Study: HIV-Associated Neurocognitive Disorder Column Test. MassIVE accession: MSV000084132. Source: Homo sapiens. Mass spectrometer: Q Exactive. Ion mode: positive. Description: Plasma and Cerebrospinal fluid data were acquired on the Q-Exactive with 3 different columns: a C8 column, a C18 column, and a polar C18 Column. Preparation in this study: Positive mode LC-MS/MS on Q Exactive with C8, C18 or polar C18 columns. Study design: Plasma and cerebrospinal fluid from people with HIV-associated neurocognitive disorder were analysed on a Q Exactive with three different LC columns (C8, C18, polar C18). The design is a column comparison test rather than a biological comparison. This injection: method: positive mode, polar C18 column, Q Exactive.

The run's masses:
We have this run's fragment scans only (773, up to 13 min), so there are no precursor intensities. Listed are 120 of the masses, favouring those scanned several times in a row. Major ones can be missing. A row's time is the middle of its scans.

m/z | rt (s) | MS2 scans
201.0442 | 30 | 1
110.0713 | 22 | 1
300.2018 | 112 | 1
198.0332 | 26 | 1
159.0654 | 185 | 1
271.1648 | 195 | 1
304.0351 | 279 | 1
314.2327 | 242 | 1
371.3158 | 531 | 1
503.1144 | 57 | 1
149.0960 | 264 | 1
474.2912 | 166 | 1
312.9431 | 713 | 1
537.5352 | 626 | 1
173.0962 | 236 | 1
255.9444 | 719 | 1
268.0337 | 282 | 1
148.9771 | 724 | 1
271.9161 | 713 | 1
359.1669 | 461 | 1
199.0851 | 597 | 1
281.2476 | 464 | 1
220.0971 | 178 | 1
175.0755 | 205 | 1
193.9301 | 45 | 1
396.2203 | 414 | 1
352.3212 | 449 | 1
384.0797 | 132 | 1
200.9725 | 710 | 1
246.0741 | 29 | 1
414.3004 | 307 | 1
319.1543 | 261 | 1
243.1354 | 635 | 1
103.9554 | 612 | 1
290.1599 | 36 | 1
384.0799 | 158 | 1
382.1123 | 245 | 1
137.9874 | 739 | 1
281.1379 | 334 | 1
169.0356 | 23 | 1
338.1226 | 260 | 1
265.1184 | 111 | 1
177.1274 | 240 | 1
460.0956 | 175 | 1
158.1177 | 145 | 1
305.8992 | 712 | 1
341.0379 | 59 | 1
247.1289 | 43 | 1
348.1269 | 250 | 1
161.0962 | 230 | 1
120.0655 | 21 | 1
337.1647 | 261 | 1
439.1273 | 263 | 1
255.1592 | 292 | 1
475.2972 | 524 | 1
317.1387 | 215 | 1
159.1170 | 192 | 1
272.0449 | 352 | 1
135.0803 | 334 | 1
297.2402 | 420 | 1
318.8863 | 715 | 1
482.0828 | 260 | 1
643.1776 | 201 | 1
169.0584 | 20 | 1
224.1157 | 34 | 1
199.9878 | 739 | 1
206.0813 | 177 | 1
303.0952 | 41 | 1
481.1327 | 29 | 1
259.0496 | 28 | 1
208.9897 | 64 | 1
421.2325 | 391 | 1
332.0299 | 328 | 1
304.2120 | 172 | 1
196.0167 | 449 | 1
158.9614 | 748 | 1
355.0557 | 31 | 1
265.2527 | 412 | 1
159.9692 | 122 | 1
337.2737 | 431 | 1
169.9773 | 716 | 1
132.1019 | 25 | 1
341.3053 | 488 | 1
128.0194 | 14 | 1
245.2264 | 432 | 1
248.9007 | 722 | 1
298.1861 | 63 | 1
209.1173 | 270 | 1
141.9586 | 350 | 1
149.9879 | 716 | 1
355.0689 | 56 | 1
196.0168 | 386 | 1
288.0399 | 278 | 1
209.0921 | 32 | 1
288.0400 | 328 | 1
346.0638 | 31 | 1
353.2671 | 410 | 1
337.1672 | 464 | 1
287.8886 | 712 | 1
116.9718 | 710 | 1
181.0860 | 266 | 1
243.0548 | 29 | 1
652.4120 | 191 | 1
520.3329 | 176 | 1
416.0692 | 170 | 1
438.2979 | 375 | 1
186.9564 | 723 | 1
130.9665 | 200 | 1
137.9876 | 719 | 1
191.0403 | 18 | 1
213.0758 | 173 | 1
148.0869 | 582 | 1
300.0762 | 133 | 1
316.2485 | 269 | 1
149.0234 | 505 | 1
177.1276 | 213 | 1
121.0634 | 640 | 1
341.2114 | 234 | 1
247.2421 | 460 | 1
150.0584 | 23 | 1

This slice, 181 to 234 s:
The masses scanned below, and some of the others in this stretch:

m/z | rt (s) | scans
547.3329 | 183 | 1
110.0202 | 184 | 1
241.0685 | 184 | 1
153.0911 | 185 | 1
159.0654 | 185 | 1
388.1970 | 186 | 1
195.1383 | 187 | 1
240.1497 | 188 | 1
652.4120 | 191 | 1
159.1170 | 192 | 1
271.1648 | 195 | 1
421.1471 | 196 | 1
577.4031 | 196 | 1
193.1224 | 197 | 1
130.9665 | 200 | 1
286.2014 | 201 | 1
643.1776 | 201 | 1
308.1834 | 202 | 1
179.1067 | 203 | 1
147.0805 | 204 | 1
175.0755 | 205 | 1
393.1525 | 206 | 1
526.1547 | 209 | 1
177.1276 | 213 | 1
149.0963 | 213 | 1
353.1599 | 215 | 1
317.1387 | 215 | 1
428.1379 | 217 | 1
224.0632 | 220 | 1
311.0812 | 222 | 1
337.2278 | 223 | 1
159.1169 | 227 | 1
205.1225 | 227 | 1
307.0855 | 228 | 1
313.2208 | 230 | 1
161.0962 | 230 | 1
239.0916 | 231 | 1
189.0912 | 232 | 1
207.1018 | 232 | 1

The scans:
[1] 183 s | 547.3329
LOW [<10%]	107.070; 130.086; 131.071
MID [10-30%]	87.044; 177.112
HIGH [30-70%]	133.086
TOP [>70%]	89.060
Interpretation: [M+H]+ of C24H50O13, probably dodecaethylene glycol, OCCOCCOCCOCCOCCOCCOCCOCCOCCOCCOCCOCCO. Likely class: Organooxygen compounds.
Chance of each structure for C24H50O13 [M+H]+:
dodecaethylene glycol, OCCOCCOCCOCCOCCOCCOCCOCCOCCOCCOCCOCCO, p=84%
none of these, p=16%
Peak assignments:
177.112 C8H17O4+ from *CCOCCOCCOCCO
133.086 C6H13O3+ from *CCOCCOCCO
131.071 C6H11O3+
107.070 C4H11O3+ from *OCCOCCO
89.060 C4H9O2+ from *CCOCCO
87.044 C4H7O2+

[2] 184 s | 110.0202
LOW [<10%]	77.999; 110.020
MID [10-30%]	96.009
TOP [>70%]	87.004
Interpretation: Reads as inorganic or metal-containing ion.

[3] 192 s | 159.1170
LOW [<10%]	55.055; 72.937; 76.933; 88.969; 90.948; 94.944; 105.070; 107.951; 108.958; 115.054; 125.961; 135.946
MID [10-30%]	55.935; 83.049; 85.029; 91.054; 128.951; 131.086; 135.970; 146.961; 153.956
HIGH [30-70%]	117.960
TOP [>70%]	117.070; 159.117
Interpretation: Composition C12H15+; not identified further. This scan alone may not settle the call.

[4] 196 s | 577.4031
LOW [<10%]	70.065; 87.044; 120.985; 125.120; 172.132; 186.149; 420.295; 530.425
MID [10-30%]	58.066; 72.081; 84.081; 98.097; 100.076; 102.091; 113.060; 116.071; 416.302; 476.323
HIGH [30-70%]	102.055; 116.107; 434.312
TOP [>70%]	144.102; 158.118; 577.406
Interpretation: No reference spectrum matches. Formula: undetermined. By mass alone: 158.118 C8H16NO2+, 144.102 C7H14NO2+, 116.107 C6H14NO+, 116.071 C5H10NO2+, 113.060 C6H9O2+, 102.091 C5H12NO+, 102.055 C4H8NO2+, 100.076 C5H10NO+, 98.097 C6H12N+, 87.044 C4H7O2+, 84.081 C5H10N+, 72.081 C4H10N+, 70.065 C4H8N+. Possible markers: 84.081 (lysine or pipecolate immonium).

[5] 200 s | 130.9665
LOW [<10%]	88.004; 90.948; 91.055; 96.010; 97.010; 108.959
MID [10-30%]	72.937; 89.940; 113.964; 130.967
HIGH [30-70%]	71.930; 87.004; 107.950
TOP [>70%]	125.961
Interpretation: Reads as iron adduct ion (FeC2H5NO2+).

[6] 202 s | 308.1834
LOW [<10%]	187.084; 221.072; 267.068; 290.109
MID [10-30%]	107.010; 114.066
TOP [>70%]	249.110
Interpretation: Likely the lipid CAR 8:1 (C15H27NO4, [M+Na]+).
Peak assignments:
249.110 C12H18NaO4+ loss of C3H9N
107.010 C4H4NaO2+

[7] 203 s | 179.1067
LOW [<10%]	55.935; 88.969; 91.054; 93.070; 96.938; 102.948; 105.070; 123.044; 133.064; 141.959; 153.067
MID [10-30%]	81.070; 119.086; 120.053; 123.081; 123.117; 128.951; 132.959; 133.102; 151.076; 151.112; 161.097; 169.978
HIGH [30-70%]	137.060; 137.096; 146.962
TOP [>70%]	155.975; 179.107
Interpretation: Composition C11H15O2+; not identified further.

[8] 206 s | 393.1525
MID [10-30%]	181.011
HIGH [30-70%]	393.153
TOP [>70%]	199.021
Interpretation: Ion formula probably C18H26NaO8+.
Chance of each structure for C18H26O8 [M+Na]+:
CC(C)c1cc(OC2OC(C(=O)O)C(O)C(O)C2O)cc(C(C)C)c1O, p=25%
none of these, p=75%
Peak assignments:
393.153 precursor
199.021 C6H8NaO6+ loss of C12H18O2
181.011 C6H6NaO5+

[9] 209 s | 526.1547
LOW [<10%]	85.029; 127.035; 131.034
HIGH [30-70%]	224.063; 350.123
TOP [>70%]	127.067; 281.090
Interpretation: Ion C22H23F3N5O7+, likely [M+H]+ of C22H22F3N5O7; structure open.
Chance of each structure for C22H22F3N5O7 [M+H]+:
CC(c1ncncc1F)C(Cn1cncn1)(OC1OC(C(=O)O)C(O)C(O)C1O)c1ccc(F)cc1F (in silico), p=18%
none of these, p=82%
Peak assignments:
350.123 C16H15F3N5O+ loss of C6H8O6
127.067 C6H8FN2+
85.029 C4H5O2+

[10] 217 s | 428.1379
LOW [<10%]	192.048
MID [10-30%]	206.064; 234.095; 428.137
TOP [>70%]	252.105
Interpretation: Ion formula probably C19H26NO8S+.
Peak assignments:
428.137 precursor
252.105 C13H18NO2S+ loss of C6H8O6
234.095 C13H16NOS+ loss of C6H10O7
206.064 C11H12NOS+
192.048 C10H10NOS+

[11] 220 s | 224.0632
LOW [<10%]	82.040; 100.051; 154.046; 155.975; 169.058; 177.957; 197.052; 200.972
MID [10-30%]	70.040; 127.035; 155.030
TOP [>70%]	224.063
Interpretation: Tentatively 1-(2,4-difluorophenyl)-2-(1,2,4-triazol-1-yl)ethanone, O=C(Cn1cncn1)c1ccc(F)cc1F or a related isomer (C10H7F2N3O, [M+H]+). Likely class: Organooxygen compounds.
Chance of each structure for C10H7F2N3O [M+H]+:
1-(2,4-difluorophenyl)-2-(1,2,4-triazol-1-yl)ethanone, O=C(Cn1cncn1)c1ccc(F)cc1F, p=35%
1-(2,5-difluorophenyl)-2-(1,2,4-triazol-1-yl)ethanone, O=C(Cn1cncn1)c1cc(F)ccc1F, p=3%
1-(2,6-difluorophenyl)-2-(1,2,4-triazol-1-yl)ethanone, O=C(Cn1cncn1)c1c(F)cccc1F, p=3%
none of these, p=59%
Peak assignments:
224.063 precursor
197.052 C9H7F2N2O+ loss of HCN
169.058 C8H7F2N2+ loss of C2HNO
155.030 C8H5F2O+ loss of C2H3N3
154.046 C8H6F2N+ loss of C2H2N2O
127.035 C7H5F2+ loss of C3H3N3O
100.051 C3H6N3O+ loss of C7H2F2

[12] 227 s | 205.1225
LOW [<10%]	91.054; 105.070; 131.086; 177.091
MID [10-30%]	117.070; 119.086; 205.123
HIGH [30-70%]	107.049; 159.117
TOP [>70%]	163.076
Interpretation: Composition C13H17O2+; not identified further. Likely class: Phenylpropanoic acids.
Peak assignments:
205.123 precursor
177.091 C11H13O2+ loss of C2H4
163.076 C10H11O2+ loss of C3H6
159.117 C12H15+ loss of CH2O2
119.086 C9H11+ loss of C4H6O2
117.070 C9H9+ loss of C4H8O2
107.049 C7H7O+ loss of C6H10O
91.054 C7H7+ loss of C6H10O2

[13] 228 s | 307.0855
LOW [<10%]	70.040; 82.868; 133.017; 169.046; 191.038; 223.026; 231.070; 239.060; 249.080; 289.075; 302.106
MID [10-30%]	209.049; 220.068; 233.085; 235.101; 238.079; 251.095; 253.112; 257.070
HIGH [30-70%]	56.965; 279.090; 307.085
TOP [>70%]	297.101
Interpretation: Reads as calcium adduct ion (CaC14H19O5+).

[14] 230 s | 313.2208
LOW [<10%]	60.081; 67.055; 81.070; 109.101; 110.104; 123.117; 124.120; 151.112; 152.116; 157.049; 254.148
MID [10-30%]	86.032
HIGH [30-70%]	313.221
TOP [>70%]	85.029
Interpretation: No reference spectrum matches. Formula: undetermined. By mass alone: 85.029 C4H5O2+, 81.070 C6H9+, 60.081 C3H10N+. Possible markers: 85.029 (the acylcarnitine marker).

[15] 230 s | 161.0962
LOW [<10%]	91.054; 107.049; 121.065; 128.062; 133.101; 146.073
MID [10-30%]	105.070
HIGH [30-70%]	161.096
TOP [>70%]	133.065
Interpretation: Composition C11H13O+; not identified further.
Peak assignments:
161.096 precursor
133.101 C10H13+ loss of CO
133.065 C9H9O+ loss of C2H4
107.049 C7H7O+ loss of C4H6
105.070 C8H9+ loss of C3H4O
91.054 C7H7+ loss of C4H6O

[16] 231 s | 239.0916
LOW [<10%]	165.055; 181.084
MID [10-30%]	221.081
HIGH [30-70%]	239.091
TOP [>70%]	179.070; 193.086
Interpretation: Ion C12H15O5+, likely [M+H]+ of C12H14O5; structure open.
Chance of each structure for C12H14O5 [M+H]+:
3-carboxy-4-methyl-5-propylene-2-furanpropanoic acid, CC=Cc1oc(CCC(=O)O)c(C(=O)O)c1C, p=40%
3,4-dimethyl-5-carboxyethyl-2-furanacrylic acid, Cc1c(C=CC(=O)O)oc(CCC(=O)O)c1C, p=5%
none of these, p=55%
Peak assignments:
239.091 precursor
221.081 C12H13O4+ loss of H2O
193.086 C11H13O3+ loss of CH2O2
179.070 C10H11O3+ loss of C2H4O2
165.055 C9H9O3+ loss of C3H6O2

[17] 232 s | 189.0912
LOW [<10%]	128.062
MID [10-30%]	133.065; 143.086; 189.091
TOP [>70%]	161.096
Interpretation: Composition C12H13O2+; not identified further.
Chance of each structure for C12H14O3 [M+H-H2O]+:
7-(5-oxocyclopenten-1-yl)hept-5-ynoic acid, O=C(O)CCCC#CCC1=CCCC1=O, p=7%
9-butylidene-8,10-dioxatricyclo[4.3.1.01,6]dec-4-en-7-one, CCCC=C1OC(=O)C23C=CCCC12O3, p=3%
none of these, p=90%
Peak assignments:
189.091 precursor
161.096 C11H13O+ loss of CO
143.086 C11H11+ loss of CH2O2
133.065 C9H9O+ loss of C3H4O

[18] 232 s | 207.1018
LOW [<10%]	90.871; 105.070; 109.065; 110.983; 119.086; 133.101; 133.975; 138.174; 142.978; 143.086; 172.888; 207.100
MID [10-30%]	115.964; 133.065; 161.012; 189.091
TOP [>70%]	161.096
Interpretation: Ion C12H15O3+, likely [M+H]+ of C12H14O3; structure open.
Peak assignments:
207.100 precursor
189.091 C12H13O2+ loss of H2O
161.096 C11H13O+ loss of CH2O2
143.086 C11H11+ loss of CH2O2 + H2O
133.101 C10H13+ loss of C2H2O3
133.065 C9H9O+ loss of C3H6O2
119.086 C9H11+ loss of C3H4O3
109.065 C7H9O+ loss of C5H6O2
105.070 C8H9+ loss of C4H6O3

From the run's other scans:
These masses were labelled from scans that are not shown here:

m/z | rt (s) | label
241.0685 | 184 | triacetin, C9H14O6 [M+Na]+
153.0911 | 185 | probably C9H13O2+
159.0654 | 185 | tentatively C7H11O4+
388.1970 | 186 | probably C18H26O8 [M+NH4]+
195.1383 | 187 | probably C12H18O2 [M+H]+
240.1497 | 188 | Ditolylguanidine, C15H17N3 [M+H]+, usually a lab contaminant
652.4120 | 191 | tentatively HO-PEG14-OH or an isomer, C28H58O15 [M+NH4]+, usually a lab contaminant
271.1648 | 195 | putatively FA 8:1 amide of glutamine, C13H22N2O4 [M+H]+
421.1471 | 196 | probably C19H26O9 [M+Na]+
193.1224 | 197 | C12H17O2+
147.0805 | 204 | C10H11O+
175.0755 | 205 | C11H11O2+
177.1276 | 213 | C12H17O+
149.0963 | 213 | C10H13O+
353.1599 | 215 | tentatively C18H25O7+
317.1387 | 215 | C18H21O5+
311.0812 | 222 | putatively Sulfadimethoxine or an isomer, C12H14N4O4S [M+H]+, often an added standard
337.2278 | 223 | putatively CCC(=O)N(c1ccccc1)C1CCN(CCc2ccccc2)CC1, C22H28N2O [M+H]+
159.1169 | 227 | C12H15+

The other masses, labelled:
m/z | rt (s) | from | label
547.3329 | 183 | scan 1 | likely dodecaethylene glycol, C24H50O13 [M+H]+, usually a lab contaminant
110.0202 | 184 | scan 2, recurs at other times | probably an inorganic or metal-containing ion (perhaps background, or a peak's tail)
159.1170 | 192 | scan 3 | probably C12H15+
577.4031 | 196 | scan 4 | unknown
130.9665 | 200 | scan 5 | probably an iron adduct ion
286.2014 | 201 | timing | probably [M+H]+ of the molecule that gives 308.1834 (likely CAR 8:1)
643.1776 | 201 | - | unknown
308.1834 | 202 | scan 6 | likely CAR 8:1, C15H27NO4 [M+Na]+
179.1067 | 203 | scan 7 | probably C11H15O2+
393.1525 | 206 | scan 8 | tentatively C18H26NaO8+
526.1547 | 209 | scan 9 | probably C22H22F3N5O7 [M+H]+
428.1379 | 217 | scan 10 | tentatively C19H26NO8S+
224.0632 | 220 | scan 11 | tentatively 1-(2,4-difluorophenyl)-2-(1,2,4-triazol-1-yl)ethanone or an isomer, C10H7F2N3O [M+H]+
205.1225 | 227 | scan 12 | C13H17O2+
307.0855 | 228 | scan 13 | probably a calcium adduct ion
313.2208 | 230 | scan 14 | unknown
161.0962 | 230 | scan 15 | C11H13O+
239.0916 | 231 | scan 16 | probably C12H14O5 [M+H]+
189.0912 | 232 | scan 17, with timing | probably [M+H-H2O]+ of the molecule that gives 207.1018 (C12H14O3)
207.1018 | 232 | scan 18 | probably C12H14O3 [M+H]+

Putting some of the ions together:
- At 202 s, 2 masses probably come from one molecule, likely CAR 8:1 (C15H27NO4): 308.1834 [M+Na]+ and 286.2014 [M+H]+.
- At 232 s, 2 masses probably come from one molecule, C12H14O3: 207.1018 [M+H]+ and 189.0912 [M+H-H2O]+.